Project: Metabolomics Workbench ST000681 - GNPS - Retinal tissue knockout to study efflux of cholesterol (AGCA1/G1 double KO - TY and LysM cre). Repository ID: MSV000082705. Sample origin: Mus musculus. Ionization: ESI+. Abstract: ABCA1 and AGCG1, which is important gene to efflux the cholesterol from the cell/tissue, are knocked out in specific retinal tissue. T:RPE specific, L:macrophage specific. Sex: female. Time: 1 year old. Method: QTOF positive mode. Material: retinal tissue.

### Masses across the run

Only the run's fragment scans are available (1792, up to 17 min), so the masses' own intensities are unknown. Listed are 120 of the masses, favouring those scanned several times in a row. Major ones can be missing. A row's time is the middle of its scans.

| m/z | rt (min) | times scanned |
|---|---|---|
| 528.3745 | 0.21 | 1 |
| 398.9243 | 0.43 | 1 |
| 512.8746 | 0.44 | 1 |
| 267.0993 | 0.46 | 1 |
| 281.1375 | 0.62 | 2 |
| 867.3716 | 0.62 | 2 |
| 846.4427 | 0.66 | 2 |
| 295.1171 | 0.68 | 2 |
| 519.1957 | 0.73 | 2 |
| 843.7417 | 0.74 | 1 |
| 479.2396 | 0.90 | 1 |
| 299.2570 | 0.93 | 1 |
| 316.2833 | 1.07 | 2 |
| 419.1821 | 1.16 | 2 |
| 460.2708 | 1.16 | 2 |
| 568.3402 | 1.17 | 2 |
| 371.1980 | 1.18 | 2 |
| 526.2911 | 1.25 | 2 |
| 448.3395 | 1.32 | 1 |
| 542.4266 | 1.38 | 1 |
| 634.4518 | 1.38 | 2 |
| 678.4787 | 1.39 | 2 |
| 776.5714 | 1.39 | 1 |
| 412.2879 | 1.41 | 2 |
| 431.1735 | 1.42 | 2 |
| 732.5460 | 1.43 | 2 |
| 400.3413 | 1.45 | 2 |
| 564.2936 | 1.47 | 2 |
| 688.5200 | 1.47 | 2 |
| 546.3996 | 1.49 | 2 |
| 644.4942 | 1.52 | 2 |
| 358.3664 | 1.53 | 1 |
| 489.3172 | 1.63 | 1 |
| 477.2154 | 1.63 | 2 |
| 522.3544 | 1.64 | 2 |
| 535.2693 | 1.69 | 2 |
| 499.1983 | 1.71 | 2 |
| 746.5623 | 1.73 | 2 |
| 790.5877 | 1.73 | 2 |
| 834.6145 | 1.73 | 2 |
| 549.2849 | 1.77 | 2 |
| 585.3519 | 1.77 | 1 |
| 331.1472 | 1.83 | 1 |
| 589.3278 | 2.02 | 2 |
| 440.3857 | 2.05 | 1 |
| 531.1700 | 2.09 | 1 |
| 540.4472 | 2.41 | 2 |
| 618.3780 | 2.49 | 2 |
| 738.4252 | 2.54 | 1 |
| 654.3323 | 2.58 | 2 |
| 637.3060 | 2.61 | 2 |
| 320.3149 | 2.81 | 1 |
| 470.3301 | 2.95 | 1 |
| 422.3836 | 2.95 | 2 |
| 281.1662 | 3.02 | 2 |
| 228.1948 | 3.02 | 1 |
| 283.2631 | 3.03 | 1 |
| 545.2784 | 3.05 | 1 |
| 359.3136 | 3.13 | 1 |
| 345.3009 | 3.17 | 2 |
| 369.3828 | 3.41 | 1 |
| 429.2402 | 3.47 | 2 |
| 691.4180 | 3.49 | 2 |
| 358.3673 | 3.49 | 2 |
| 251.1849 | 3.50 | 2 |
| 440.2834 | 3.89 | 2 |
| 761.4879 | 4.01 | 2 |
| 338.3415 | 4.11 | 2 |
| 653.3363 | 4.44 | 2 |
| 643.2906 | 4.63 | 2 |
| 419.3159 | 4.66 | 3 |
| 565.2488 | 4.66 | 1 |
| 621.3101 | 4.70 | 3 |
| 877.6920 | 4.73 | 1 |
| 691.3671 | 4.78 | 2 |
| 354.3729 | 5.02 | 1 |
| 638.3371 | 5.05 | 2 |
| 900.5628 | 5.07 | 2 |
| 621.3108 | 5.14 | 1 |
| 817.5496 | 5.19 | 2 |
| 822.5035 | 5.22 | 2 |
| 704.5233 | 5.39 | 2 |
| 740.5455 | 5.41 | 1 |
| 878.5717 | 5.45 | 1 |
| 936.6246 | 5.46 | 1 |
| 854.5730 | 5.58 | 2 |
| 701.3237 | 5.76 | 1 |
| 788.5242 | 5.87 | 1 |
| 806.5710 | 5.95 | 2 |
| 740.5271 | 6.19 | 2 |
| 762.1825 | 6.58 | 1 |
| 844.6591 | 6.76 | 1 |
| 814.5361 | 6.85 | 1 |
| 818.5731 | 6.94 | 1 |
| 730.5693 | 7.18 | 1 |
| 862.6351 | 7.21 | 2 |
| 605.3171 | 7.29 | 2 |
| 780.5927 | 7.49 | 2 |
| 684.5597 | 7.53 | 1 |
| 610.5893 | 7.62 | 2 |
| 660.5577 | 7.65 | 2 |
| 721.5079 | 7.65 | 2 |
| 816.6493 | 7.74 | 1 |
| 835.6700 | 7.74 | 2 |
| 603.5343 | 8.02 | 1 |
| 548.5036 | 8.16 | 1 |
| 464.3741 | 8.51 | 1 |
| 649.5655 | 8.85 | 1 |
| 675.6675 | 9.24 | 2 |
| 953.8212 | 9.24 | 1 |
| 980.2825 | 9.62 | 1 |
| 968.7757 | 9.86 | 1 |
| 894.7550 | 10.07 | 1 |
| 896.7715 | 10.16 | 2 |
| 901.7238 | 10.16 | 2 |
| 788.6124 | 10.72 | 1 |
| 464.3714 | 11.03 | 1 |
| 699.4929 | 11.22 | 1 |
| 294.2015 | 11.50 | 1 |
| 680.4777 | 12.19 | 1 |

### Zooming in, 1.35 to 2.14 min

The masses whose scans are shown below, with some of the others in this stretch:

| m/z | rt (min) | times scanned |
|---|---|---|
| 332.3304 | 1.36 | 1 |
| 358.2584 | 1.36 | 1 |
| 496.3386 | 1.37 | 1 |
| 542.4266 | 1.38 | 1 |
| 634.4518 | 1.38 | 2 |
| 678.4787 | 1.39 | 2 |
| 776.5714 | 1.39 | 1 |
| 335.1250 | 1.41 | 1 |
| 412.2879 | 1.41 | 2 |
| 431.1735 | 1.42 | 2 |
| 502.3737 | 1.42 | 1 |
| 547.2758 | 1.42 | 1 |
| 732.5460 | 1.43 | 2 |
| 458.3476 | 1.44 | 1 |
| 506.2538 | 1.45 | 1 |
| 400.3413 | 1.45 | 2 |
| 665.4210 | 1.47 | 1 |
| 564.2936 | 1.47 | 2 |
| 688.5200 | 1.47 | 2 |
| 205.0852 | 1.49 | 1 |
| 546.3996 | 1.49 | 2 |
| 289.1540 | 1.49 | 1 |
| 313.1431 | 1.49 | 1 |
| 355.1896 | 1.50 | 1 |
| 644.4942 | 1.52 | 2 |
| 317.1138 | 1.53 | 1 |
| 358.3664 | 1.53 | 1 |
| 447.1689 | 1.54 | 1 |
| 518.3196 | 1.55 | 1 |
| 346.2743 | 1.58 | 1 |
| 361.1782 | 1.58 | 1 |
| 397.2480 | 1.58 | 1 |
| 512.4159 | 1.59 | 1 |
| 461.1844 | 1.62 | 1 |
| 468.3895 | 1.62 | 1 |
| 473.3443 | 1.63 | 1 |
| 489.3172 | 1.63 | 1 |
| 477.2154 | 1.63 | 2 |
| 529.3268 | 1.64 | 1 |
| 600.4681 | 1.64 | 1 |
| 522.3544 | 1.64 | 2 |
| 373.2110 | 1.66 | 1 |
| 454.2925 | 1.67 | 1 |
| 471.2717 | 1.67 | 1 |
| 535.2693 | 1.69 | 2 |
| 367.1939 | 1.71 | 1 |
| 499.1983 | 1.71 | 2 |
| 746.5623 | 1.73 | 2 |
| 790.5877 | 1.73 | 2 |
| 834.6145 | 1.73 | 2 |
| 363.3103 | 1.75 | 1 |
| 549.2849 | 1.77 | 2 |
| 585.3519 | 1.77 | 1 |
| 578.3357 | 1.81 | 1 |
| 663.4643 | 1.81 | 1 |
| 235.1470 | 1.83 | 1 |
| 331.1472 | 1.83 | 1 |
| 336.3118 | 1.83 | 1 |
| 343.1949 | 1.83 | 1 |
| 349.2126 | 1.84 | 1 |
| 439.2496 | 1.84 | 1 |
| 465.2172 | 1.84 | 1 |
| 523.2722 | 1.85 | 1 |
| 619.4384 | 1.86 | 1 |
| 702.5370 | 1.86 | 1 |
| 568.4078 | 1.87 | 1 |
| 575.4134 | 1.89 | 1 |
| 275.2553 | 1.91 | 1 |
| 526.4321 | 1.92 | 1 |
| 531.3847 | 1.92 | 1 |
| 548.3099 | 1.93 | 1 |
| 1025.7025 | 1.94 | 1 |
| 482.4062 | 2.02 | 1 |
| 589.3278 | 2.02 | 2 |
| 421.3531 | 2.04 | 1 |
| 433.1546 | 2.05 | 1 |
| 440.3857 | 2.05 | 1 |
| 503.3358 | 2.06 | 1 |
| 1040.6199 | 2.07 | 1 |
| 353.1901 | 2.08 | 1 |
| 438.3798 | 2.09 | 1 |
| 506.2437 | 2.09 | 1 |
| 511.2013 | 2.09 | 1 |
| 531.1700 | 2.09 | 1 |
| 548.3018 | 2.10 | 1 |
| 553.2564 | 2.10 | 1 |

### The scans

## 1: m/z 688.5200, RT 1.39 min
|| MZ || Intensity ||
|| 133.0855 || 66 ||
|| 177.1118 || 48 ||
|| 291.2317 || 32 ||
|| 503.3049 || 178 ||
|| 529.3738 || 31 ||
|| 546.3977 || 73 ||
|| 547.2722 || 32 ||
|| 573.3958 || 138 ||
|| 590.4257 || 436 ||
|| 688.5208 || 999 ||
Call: Best ion formula, uncertain: C34H74NO12+. This scan alone may not settle the call. Confidence 0.59.
Assigned peaks:
- m/z 688.5208 C34H74NO12+ (precursor)
- m/z 590.4257 C31H60NO9+
- m/z 503.3049 C22H47O12+
- m/z 291.2317 C19H31O2+
- m/z 177.1118 C8H17O4+
- m/z 133.0855 C6H13O3+

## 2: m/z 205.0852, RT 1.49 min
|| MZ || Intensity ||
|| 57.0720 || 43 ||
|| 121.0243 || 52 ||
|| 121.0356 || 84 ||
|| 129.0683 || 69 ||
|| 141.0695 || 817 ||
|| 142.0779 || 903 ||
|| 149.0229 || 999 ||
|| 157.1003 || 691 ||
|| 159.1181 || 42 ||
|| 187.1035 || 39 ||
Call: The ion is C12H13O3+. Confidence 0.93.
Assigned peaks:
- m/z 149.0229 C8H5O3+
- m/z 142.0779 C11H10+•
- m/z 141.0695 C11H9+
Ranked candidates for C12H14O4 [M+H-H2O]+:
- Monobutyl phthalate, CCCCOC(=O)c1ccccc1C(=O)O 22%
- Diethyl phthalate, CCOC(=O)c1ccccc1C(=O)OCC 11%
- something else 67%

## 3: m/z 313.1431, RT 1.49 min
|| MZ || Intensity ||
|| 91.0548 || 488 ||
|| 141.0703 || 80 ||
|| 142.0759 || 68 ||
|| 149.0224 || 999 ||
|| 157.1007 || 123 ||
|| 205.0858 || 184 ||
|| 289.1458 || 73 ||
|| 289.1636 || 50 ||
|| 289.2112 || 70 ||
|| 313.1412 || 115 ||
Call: Benzyl butyl phthalate, CCCCOC(=O)c1ccccc1C(=O)OCc1ccccc1 or a close isomer (C19H20O4, [M+H]+). Confidence 0.90.
Assigned peaks:
- m/z 313.1412 C19H21O4+ (precursor)
- m/z 205.0858 C12H13O3+
- m/z 157.1007 C12H13+
- m/z 149.0224 C8H5O3+
- m/z 141.0703 C11H9+
- m/z 91.0548 C7H7+
Ranked candidates for C19H20O4 [M+H]+:
- Benzyl butyl phthalate, CCCCOC(=O)c1ccccc1C(=O)OCc1ccccc1 43%
- something else 57%

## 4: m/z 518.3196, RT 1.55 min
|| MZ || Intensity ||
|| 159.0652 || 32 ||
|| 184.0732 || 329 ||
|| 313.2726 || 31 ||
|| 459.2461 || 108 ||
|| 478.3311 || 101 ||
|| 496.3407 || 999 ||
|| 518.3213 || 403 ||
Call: The ion is C24H50NNaO7P+. Much of the strong signal is not assigned to this ion.

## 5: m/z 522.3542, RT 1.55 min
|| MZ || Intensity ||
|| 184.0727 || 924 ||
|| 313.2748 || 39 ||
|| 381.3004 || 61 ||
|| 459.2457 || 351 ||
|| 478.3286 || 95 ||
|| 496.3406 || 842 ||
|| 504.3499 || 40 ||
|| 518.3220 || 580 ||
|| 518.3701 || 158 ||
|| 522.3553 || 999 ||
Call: The ion is C26H53NO7P+. Confidence 1.00. Class: Glycerophospholipids.
Assigned peaks:
- m/z 522.3553 C26H53NO7P+ (precursor)
- m/z 496.3406 C24H51NO7P+
- m/z 478.3286 C24H49NO6P+
- m/z 381.3004 C23H41O4+
- m/z 313.2748 C19H37O3+
- m/z 184.0727 C5H15NO4P+

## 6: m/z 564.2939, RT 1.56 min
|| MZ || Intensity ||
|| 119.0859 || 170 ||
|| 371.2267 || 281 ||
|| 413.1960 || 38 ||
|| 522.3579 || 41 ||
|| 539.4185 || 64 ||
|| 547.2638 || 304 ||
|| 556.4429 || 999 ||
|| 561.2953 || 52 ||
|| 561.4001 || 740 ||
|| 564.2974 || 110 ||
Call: Losses from the precursor: NH3 to 547.2638. Small ions: 119.0859 C9H11+.

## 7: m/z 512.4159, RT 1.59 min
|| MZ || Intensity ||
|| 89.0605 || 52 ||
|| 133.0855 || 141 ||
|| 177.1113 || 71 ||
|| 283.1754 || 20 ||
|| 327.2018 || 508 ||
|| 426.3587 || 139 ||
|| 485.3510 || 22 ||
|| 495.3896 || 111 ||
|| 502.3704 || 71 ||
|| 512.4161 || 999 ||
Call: The ion is C26H58NO8+. Confidence 0.99. Class: Organooxygen compounds.
Assigned peaks:
- m/z 512.4161 C26H58NO8+ (precursor)
- m/z 495.3896 C26H55O8+
- m/z 426.3587 C25H48NO4+
- m/z 327.2018 C14H31O8+
- m/z 177.1113 C8H17O4+
- m/z 133.0855 C6H13O3+
- m/z 89.0605 C4H9O2+

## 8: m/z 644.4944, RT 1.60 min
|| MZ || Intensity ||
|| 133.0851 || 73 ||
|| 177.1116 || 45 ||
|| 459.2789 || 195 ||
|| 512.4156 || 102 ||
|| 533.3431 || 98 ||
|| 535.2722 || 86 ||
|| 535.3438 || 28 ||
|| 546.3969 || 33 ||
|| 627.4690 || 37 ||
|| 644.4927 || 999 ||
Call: Tentatively CCCCCCCCCCCCOCCOCCOCCOCCOCCOCCOCCOCCOCCOCCO or a related isomer (C32H66O11, [M+NH4]+). Confidence 0.51. Class: Organooxygen compounds.
Assigned peaks:
- m/z 644.4927 C32H70NO11+ (precursor)
- m/z 627.4690 C32H67O11+
- m/z 546.3969 C29H56NO8+
- m/z 459.2789 C20H43O11+
- m/z 177.1116 C8H17O4+
- m/z 133.0851 C6H13O3+
Ranked candidates for C32H66O11 [M+NH4]+:
- CCCCCCCCCCCCOCCOCCOCCOCCOCCOCCOCCOCCOCCOCCO 38%
- CC(C)CC(C)CC(CC(C)C)OCCOCCOCCOCCOCCOCCOCCOCCOCCOCCO 3%
- something else 59%

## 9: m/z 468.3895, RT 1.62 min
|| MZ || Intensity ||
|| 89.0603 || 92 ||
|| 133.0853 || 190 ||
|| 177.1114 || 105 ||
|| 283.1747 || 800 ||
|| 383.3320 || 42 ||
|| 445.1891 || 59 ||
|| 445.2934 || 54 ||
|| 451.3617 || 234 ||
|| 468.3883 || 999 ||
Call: Ion C24H54NO7+, likely [M+NH4]+ of C24H50O7; structure open. Confidence 0.98.
Assigned peaks:
- m/z 468.3883 C24H54NO7+ (precursor)
- m/z 451.3617 C24H51O7+
- m/z 283.1747 C12H27O7+
Ranked candidates for C24H50O7 [M+NH4]+:
- Hexaethylene glycol monododecyl ether, CCCCCCCCCCCCOCCOCCOCCOCCOCCOCCO 45%
- CCCCCCCCCCC(C)OCCOCCOCCOCCOCCOCCO (in silico) 4%
- CCCCCCCC(CCCC)OCCOCCOCCOCCOCCOCCO 3%
- something else 48%

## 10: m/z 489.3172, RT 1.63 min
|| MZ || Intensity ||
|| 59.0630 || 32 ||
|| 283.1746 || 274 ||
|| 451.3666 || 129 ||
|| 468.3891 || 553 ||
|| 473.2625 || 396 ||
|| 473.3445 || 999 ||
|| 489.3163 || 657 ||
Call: Comes out with scan 9, and together they fit one molecule, C24H50O7, as [M+NH4]+ there and [M+K]+ here. So this ion is probably C24H50KO7+.

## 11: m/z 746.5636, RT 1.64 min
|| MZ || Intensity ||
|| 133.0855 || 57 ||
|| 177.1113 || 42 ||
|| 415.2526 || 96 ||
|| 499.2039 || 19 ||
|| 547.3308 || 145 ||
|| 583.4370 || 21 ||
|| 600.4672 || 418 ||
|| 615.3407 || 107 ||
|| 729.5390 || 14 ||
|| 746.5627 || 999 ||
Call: Ion C37H80NO13+, likely [M+NH4]+ of C37H76O13; structure open.

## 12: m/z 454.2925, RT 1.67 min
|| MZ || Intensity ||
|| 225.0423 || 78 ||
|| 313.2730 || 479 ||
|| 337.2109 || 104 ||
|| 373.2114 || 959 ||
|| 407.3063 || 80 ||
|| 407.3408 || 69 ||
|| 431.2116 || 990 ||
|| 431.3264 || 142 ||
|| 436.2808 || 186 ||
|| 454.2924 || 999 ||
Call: Level 3: LPE 16:0 | C21H44NO7P | [M+H]+.
Assigned peaks:
- m/z 454.2924 C21H45NO7P+ (precursor)
- m/z 436.2808 C21H43NO6P+
- m/z 313.2730 C19H37O3+

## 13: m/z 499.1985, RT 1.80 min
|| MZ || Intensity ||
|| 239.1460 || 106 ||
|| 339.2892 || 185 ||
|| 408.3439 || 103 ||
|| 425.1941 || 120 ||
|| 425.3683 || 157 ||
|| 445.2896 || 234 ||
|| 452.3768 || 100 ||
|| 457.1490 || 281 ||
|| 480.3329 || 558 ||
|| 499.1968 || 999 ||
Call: Best ion formula, uncertain: C22H38NaO7P2+. Another ion of the same compound would help confirm this. Much of the strong signal is not assigned to this ion.

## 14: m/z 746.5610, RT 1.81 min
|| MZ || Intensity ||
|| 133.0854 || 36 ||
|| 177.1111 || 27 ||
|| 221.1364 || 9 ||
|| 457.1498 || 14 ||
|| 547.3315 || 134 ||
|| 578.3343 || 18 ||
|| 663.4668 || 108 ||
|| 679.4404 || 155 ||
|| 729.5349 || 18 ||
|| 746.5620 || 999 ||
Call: Best ion formula, uncertain: C37H80NO13+.

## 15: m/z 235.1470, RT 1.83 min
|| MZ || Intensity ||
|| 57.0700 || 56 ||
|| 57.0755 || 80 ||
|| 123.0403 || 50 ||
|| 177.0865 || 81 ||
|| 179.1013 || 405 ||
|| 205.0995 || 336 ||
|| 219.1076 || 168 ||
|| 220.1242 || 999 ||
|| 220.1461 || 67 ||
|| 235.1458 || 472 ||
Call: The ion is C18H19+. May be an in-source fragment. Confidence 0.91.
Assigned peaks:
- m/z 235.1458 C18H19+ (precursor)
- m/z 220.1242 C17H16+•
- m/z 57.0700 C4H9+

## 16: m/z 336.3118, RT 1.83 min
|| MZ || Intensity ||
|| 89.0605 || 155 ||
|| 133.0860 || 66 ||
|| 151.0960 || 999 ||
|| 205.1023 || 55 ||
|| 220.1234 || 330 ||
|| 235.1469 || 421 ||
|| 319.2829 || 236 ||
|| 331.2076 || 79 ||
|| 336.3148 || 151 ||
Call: Likely Triethylene Glycol Monododecyl Ether, CCCCCCCCCCCCOCCOCCOCCO or a close isomer (C18H38O4, [M+NH4]+). Confidence 0.75. Class: Organooxygen compounds.
Assigned peaks:
- m/z 336.3148 C18H42NO4+ (precursor)
- m/z 319.2829 C18H39O4+
- m/z 151.0960 C6H15O4+

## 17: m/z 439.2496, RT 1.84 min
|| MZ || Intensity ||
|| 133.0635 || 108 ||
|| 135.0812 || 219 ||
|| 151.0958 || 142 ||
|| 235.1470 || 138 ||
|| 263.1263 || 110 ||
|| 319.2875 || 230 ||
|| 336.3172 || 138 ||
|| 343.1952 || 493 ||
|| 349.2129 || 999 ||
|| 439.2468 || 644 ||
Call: Small ions: 135.0812 C9H11O+.

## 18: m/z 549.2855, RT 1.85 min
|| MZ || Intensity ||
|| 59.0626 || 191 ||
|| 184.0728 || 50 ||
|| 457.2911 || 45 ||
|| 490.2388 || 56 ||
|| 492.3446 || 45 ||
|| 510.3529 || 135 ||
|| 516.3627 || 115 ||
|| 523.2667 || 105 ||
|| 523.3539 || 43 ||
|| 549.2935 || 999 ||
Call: Not annotated.

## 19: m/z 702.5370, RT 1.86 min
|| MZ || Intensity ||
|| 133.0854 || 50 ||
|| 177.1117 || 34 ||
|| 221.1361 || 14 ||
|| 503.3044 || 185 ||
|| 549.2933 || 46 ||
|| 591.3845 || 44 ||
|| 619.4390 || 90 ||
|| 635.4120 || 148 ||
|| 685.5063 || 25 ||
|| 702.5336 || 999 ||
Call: Best ion formula, uncertain: C35H76NO12+.

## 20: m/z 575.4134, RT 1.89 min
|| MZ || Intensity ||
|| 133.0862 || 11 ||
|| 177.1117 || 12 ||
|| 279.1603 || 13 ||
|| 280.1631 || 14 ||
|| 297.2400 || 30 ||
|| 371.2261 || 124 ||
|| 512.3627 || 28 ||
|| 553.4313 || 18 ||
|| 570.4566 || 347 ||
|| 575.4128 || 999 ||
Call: Best ion formula, uncertain: C29H60NaO9+. Another ion of the same compound would help confirm this.

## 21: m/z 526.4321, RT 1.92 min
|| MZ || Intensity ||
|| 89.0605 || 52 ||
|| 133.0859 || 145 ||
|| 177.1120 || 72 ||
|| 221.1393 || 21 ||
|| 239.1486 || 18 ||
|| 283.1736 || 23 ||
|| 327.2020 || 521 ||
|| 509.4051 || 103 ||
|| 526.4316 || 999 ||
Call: Ion C27H60NO8+, likely [M+NH4]+ of C27H56O8; structure open. Confidence 0.92. Class: Organooxygen compounds.
Assigned peaks:
- m/z 526.4316 C27H60NO8+ (precursor)
- m/z 509.4051 C27H57O8+
- m/z 327.2020 C14H31O8+
- m/z 283.1736 C12H27O7+

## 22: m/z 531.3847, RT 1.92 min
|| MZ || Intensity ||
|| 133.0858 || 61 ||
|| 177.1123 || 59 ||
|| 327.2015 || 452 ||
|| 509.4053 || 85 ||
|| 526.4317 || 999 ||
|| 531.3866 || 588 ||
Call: Elutes with scan 21, and together they fit one molecule, C27H56O8, as [M+NH4]+ there and [M+Na]+ here. That would make the ion C27H56NaO8+.

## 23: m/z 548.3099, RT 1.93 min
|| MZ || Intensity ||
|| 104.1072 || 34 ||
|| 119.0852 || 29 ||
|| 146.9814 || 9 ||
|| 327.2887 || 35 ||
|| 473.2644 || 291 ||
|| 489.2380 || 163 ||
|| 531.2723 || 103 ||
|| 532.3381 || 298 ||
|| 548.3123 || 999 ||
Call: Small ions: 119.0852 C9H11+, 104.1072 C5H14NO+.

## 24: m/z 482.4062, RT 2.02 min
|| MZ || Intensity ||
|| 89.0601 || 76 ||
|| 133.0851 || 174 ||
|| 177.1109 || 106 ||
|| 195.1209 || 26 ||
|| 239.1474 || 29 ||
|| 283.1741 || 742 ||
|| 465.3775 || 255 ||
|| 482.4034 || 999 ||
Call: Ion C25H56NO7+, likely [M+NH4]+ of C25H52O7; structure open. Confidence 0.94.
Assigned peaks:
- m/z 482.4034 C25H56NO7+ (precursor)
- m/z 465.3775 C25H53O7+
- m/z 283.1741 C12H27O7+
Ranked candidates for C25H52O7 [M+NH4]+:
- CCCCCCCCCCCCCOCCOCCOCCOCCOCCOCCO 22%
- CCCCCCCCCCCC(C)OCCOCCOCCOCCOCCOCCO (in silico) 10%
- something else 68%

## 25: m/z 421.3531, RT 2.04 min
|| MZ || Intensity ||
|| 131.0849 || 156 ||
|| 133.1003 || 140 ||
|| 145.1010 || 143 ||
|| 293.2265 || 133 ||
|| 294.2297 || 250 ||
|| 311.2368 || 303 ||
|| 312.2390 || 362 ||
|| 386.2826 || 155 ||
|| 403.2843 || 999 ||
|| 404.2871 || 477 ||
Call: Best ion formula, uncertain: C23H49O6+. This scan alone may not settle the call. Much of the strong signal is not assigned to this ion.

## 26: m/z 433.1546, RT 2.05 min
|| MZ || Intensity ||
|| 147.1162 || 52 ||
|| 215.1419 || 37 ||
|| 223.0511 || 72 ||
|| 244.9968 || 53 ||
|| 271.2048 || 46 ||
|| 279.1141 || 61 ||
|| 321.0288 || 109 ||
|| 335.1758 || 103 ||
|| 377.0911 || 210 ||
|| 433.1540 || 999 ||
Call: Losses from the precursor: C4H8 to 377.0911, H3PO4 to 335.1758. Small ions: 147.1162 C11H15+. Tentative formulas, best first: C24H27NaO4P+, score 0.08.

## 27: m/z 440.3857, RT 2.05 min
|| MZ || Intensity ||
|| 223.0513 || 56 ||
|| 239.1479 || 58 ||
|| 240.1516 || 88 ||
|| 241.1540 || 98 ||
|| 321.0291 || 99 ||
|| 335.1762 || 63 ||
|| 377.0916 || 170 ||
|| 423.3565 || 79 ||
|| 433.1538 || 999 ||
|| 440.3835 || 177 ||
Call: Best ion formula, uncertain: C23H52NO6+. The selected precursor is its M+2 isotope peak.

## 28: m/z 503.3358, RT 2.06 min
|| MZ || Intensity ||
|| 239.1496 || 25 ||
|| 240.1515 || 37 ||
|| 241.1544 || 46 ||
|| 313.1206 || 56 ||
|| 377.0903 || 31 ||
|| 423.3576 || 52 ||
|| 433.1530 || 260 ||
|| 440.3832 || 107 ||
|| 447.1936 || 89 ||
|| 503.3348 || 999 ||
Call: Elutes with scan 24, and the two masses fit one molecule, C25H52O7, as [M+NH4]+ there and [M+K]+ here. Going by this scan only: The ion is C28H48NaO6+. This scan alone may not settle the call.

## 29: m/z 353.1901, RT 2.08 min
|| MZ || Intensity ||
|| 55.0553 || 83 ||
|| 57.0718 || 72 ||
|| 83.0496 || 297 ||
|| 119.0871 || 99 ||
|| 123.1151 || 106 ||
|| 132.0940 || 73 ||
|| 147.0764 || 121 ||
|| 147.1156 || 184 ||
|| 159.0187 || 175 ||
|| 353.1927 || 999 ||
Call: Small ions: 147.0764 C5H11N2O3+, 83.0496 C5H7O+.

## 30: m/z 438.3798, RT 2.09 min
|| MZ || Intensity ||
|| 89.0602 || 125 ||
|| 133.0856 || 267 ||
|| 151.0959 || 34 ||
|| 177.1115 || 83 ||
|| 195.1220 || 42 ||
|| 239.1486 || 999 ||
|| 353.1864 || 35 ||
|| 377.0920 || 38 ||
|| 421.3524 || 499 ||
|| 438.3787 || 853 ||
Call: Ion C23H52NO6+, likely [M+NH4]+ of C23H48O6; structure open. Confidence 0.98. Class: Organooxygen compounds.
Assigned peaks:
- m/z 438.3787 C23H52NO6+ (precursor)
- m/z 421.3524 C23H49O6+
- m/z 239.1486 C10H23O6+
- m/z 195.1220 C8H19O5+
Ranked candidates for C23H48O6 [M+NH4]+:
- 2-[2-[2-[2-(2-tridecoxyethoxy)ethoxy]ethoxy]ethoxy]ethanol, CCCCCCCCCCCCCOCCOCCOCCOCCOCCO 20%
- CCCCCCCCCCCC(C)OCCOCCOCCOCCOCCO (in silico) 8%
- CC(C)CC(C)CCCC(C)CCOCCOCCOCCOCCOCCO 3%
- something else 69%

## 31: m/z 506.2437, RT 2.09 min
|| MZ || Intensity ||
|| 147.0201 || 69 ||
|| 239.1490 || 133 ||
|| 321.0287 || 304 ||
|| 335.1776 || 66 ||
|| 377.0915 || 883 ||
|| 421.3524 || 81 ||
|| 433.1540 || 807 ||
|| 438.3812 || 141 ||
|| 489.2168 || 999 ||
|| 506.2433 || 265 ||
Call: Ion C23H42NO7P2+, likely [M+NH4]+ of C23H38O7P2; structure open. Confidence 0.81.
Assigned peaks:
- m/z 506.2433 C23H42NO7P2+ (precursor)
- m/z 489.2168 C23H39O7P2+
- m/z 433.1540 C19H31O7P2+
- m/z 377.0915 C15H23O7P2+
- m/z 335.1776 C19H28O3P+
- m/z 321.0287 C11H15O7P2+
- m/z 147.0201 C5H8O3P+
Ranked candidates for C23H38O7P2 [M+NH4]+:
- CC(C)(C)c1cc(C(C)(C)C)c(OP2OCC3(CO2)COP(=O)(O)OC3)c(C(C)(C)C)c1 (in silico) 18%
- something else 82%

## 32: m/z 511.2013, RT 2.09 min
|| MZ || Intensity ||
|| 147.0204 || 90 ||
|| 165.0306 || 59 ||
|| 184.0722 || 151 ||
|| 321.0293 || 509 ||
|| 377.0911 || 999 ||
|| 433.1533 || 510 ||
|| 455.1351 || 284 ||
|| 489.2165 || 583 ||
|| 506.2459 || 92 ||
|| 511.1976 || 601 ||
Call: Comes out with scan 31, and the two masses fit one molecule, C23H38O7P2, as [M+NH4]+ there and [M+Na]+ here. That would make the ion C23H38NaO7P2+.
Assigned peaks:
- m/z 511.1976 C23H38NaO7P2+ (precursor)
- m/z 455.1351 C19H30NaO7P2+
- m/z 321.0293 C11H15O7P2+

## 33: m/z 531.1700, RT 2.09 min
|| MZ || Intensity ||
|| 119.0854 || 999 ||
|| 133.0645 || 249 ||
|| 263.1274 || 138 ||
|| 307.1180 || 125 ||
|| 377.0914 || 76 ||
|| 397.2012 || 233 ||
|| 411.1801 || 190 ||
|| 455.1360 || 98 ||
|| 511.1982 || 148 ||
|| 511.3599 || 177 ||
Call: Small ions: 119.0854 C9H11+. Tentative formulas, best first: C27H33O7P2+, score 0.20.

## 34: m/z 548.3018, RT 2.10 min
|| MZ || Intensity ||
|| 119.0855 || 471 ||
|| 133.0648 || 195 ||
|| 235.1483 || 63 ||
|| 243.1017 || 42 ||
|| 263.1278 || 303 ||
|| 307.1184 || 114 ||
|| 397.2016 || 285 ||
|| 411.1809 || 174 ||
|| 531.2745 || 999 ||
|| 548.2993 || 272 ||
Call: Ion C33H42NO6+, likely [M+NH4]+ of C33H38O6; structure open. Confidence 0.90.
Assigned peaks:
- m/z 548.2993 C33H42NO6+ (precursor)
- m/z 531.2745 C33H39O6+
- m/z 411.1809 C24H27O6+
- m/z 397.2016 C24H29O5+
- m/z 307.1184 C16H19O6+
- m/z 263.1278 C15H19O4+
- m/z 243.1017 C15H15O3+
- m/z 235.1483 C18H19+
- m/z 133.0648 C9H9O+
- m/z 119.0855 C9H11+

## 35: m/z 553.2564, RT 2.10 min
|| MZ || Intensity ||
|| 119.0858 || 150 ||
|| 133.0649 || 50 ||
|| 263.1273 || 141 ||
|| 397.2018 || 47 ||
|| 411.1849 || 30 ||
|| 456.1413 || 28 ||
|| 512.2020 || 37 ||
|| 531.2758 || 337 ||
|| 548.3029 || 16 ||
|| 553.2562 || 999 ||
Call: Elutes with scan 34, and the two masses fit one molecule, C33H38O6, as [M+NH4]+ there and [M+Na]+ here. The ion is then C33H38NaO6+.
Assigned peaks:
- m/z 553.2562 C33H38NaO6+ (precursor)
- m/z 397.2018 C24H29O5+
- m/z 263.1273 C15H19O4+
- m/z 133.0649 C9H9O+
- m/z 119.0858 C9H11+

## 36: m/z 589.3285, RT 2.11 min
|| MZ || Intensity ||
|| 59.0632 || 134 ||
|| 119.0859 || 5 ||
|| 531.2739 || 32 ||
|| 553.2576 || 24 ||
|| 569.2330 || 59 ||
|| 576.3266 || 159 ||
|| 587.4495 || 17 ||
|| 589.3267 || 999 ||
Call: Best ion formula, uncertain: C35H45N2O6+. Another ion of the same compound would help confirm this.

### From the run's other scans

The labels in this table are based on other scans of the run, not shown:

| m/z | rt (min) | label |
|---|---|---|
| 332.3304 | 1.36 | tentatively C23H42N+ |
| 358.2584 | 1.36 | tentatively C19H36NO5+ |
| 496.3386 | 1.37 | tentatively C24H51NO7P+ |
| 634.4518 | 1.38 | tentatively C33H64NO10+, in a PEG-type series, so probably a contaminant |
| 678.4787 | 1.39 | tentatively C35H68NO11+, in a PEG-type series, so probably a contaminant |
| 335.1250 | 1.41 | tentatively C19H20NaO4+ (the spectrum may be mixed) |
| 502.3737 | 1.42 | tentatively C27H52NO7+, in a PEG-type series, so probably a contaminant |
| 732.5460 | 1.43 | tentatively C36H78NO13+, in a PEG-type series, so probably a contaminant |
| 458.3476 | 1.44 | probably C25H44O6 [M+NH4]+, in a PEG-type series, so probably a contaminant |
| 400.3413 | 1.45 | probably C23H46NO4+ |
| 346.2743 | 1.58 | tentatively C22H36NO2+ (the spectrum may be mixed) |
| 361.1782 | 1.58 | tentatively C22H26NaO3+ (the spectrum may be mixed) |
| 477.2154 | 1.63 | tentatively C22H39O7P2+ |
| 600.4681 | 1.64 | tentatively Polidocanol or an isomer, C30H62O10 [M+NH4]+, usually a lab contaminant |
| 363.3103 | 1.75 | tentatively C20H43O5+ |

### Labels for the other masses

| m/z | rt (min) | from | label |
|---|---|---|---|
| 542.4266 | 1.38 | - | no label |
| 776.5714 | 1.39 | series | probably an ethoxylated polymer, one of a series 44.026 Da apart in neutral mass |
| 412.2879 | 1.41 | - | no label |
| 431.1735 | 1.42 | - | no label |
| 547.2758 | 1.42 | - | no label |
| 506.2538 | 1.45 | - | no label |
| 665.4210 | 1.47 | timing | probably [M+K]+ of the molecule that gives 644.4942 (tentatively CCCCCCCCCCCCOCCOCCOCCOCCOCCOCCOCCOCCOCCOCCO or an isomer), usually a lab contaminant |
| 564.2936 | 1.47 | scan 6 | no label |
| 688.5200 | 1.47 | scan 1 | tentatively C34H74NO12+, in a PEG-type series, so probably a contaminant |
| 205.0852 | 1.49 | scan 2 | C12H13O3+ |
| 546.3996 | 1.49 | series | probably an ethoxylated polymer, one of a series 44.026 Da apart in neutral mass |
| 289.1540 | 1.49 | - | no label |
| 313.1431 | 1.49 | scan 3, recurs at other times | Benzyl butyl phthalate or an isomer, C19H20O4 [M+H]+, usually a lab contaminant (perhaps background, or a peak's tail) |
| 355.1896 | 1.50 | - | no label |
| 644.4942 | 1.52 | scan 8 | tentatively CCCCCCCCCCCCOCCOCCOCCOCCOCCOCCOCCOCCOCCOCCO or an isomer, C32H66O11 [M+NH4]+, usually a lab contaminant |
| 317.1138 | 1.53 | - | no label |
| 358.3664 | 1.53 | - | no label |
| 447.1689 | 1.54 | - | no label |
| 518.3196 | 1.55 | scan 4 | probably C24H50NNaO7P+ (the spectrum may be mixed) |
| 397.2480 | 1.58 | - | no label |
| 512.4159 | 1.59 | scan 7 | C26H58NO8+, in a PEG-type series, so probably a contaminant |
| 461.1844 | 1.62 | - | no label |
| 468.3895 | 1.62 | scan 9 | probably C24H50O7 [M+NH4]+, in a PEG-type series, so probably a contaminant |
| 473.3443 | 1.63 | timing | probably [M+Na]+ of the molecule that gives 468.3895 (C24H50O7), in a PEG-type series, so probably a contaminant |
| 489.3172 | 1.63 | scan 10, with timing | probably [M+K]+ of the molecule that gives 468.3895 (C24H50O7), in a PEG-type series, so probably a contaminant |
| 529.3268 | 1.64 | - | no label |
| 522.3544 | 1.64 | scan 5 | C26H53NO7P+ |
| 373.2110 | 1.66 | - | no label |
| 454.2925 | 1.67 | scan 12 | LPE 16:0, C21H44NO7P [M+H]+ |
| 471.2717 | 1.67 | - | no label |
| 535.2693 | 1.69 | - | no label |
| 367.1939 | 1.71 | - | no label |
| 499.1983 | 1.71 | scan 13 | tentatively C22H38NaO7P2+ (the spectrum may be mixed) |
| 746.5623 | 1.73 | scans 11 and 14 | probably C37H76O13 [M+NH4]+ |
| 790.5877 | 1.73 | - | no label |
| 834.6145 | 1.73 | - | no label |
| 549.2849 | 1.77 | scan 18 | no label |
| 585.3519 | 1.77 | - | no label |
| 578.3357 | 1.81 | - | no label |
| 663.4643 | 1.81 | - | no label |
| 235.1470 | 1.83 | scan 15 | probably C18H19+ |
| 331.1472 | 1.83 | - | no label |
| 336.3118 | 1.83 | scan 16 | likely Triethylene Glycol Monododecyl Ether or an isomer, C18H38O4 [M+NH4]+, usually a lab contaminant |
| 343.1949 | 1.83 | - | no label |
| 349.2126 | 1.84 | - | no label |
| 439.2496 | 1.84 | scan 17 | no label |
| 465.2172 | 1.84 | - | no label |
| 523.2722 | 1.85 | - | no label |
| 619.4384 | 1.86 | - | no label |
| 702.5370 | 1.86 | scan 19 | tentatively C35H76NO12+ |
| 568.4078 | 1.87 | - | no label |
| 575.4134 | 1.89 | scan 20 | tentatively C29H60NaO9+ |
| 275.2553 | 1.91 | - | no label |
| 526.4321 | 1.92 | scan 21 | probably C27H56O8 [M+NH4]+ |
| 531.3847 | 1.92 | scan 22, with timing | probably [M+Na]+ of the molecule that gives 526.4321 (C27H56O8) |
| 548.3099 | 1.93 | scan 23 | no label |
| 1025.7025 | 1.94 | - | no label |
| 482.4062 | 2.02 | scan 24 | probably C25H52O7 [M+NH4]+ |
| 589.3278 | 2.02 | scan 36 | tentatively C35H45N2O6+ |
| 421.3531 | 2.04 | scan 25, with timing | probably [M+H]+ of the molecule that gives 438.3798 (C23H48O6) |
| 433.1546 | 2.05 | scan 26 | no label |
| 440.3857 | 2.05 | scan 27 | perhaps an isotope peak of C23H52NO6+ |
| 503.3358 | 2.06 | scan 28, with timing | probably C28H48NaO6+, though it may just be [M+K]+ of the molecule that gives 482.4062 (C25H52O7) |
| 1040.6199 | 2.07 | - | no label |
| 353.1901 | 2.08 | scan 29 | no label |
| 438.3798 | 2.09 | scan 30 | probably C23H48O6 [M+NH4]+ |
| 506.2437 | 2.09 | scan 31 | probably C23H38O7P2 [M+NH4]+ |
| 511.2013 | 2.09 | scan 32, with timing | probably [M+Na]+ of the molecule that gives 506.2437 (C23H38O7P2) |
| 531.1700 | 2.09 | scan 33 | no label |
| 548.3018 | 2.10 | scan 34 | probably C33H38O6 [M+NH4]+ |
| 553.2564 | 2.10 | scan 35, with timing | probably [M+Na]+ of the molecule that gives 548.3018 (C33H38O6) |

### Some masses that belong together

- At 1.52 min, 2 masses probably come from one molecule, tentatively CCCCCCCCCCCCOCCOCCOCCOCCOCCOCCOCCOCCOCCOCCO or an isomer (C32H66O11), usually a lab contaminant: 644.4942 [M+NH4]+ and 665.4210 [M+K]+.
- At 1.62 min, 3 masses probably come from one molecule, C24H50O7, in a PEG-type series, so probably a contaminant: 468.3895 [M+NH4]+, 473.3443 [M+Na]+ and 489.3172 [M+K]+.
- At 1.92 min, 2 masses probably come from one molecule, C27H56O8: 526.4321 [M+NH4]+ and 531.3847 [M+Na]+.
- At 2.09 min, 2 masses probably come from one molecule, C23H48O6: 438.3798 [M+NH4]+ and 421.3531 [M+H]+.
- At 2.09 min, 2 masses probably come from one molecule, C23H38O7P2: 506.2437 [M+NH4]+ and 511.2013 [M+Na]+.
- At 2.10 min, 2 masses probably come from one molecule, C33H38O6: 548.3018 [M+NH4]+ and 553.2564 [M+Na]+.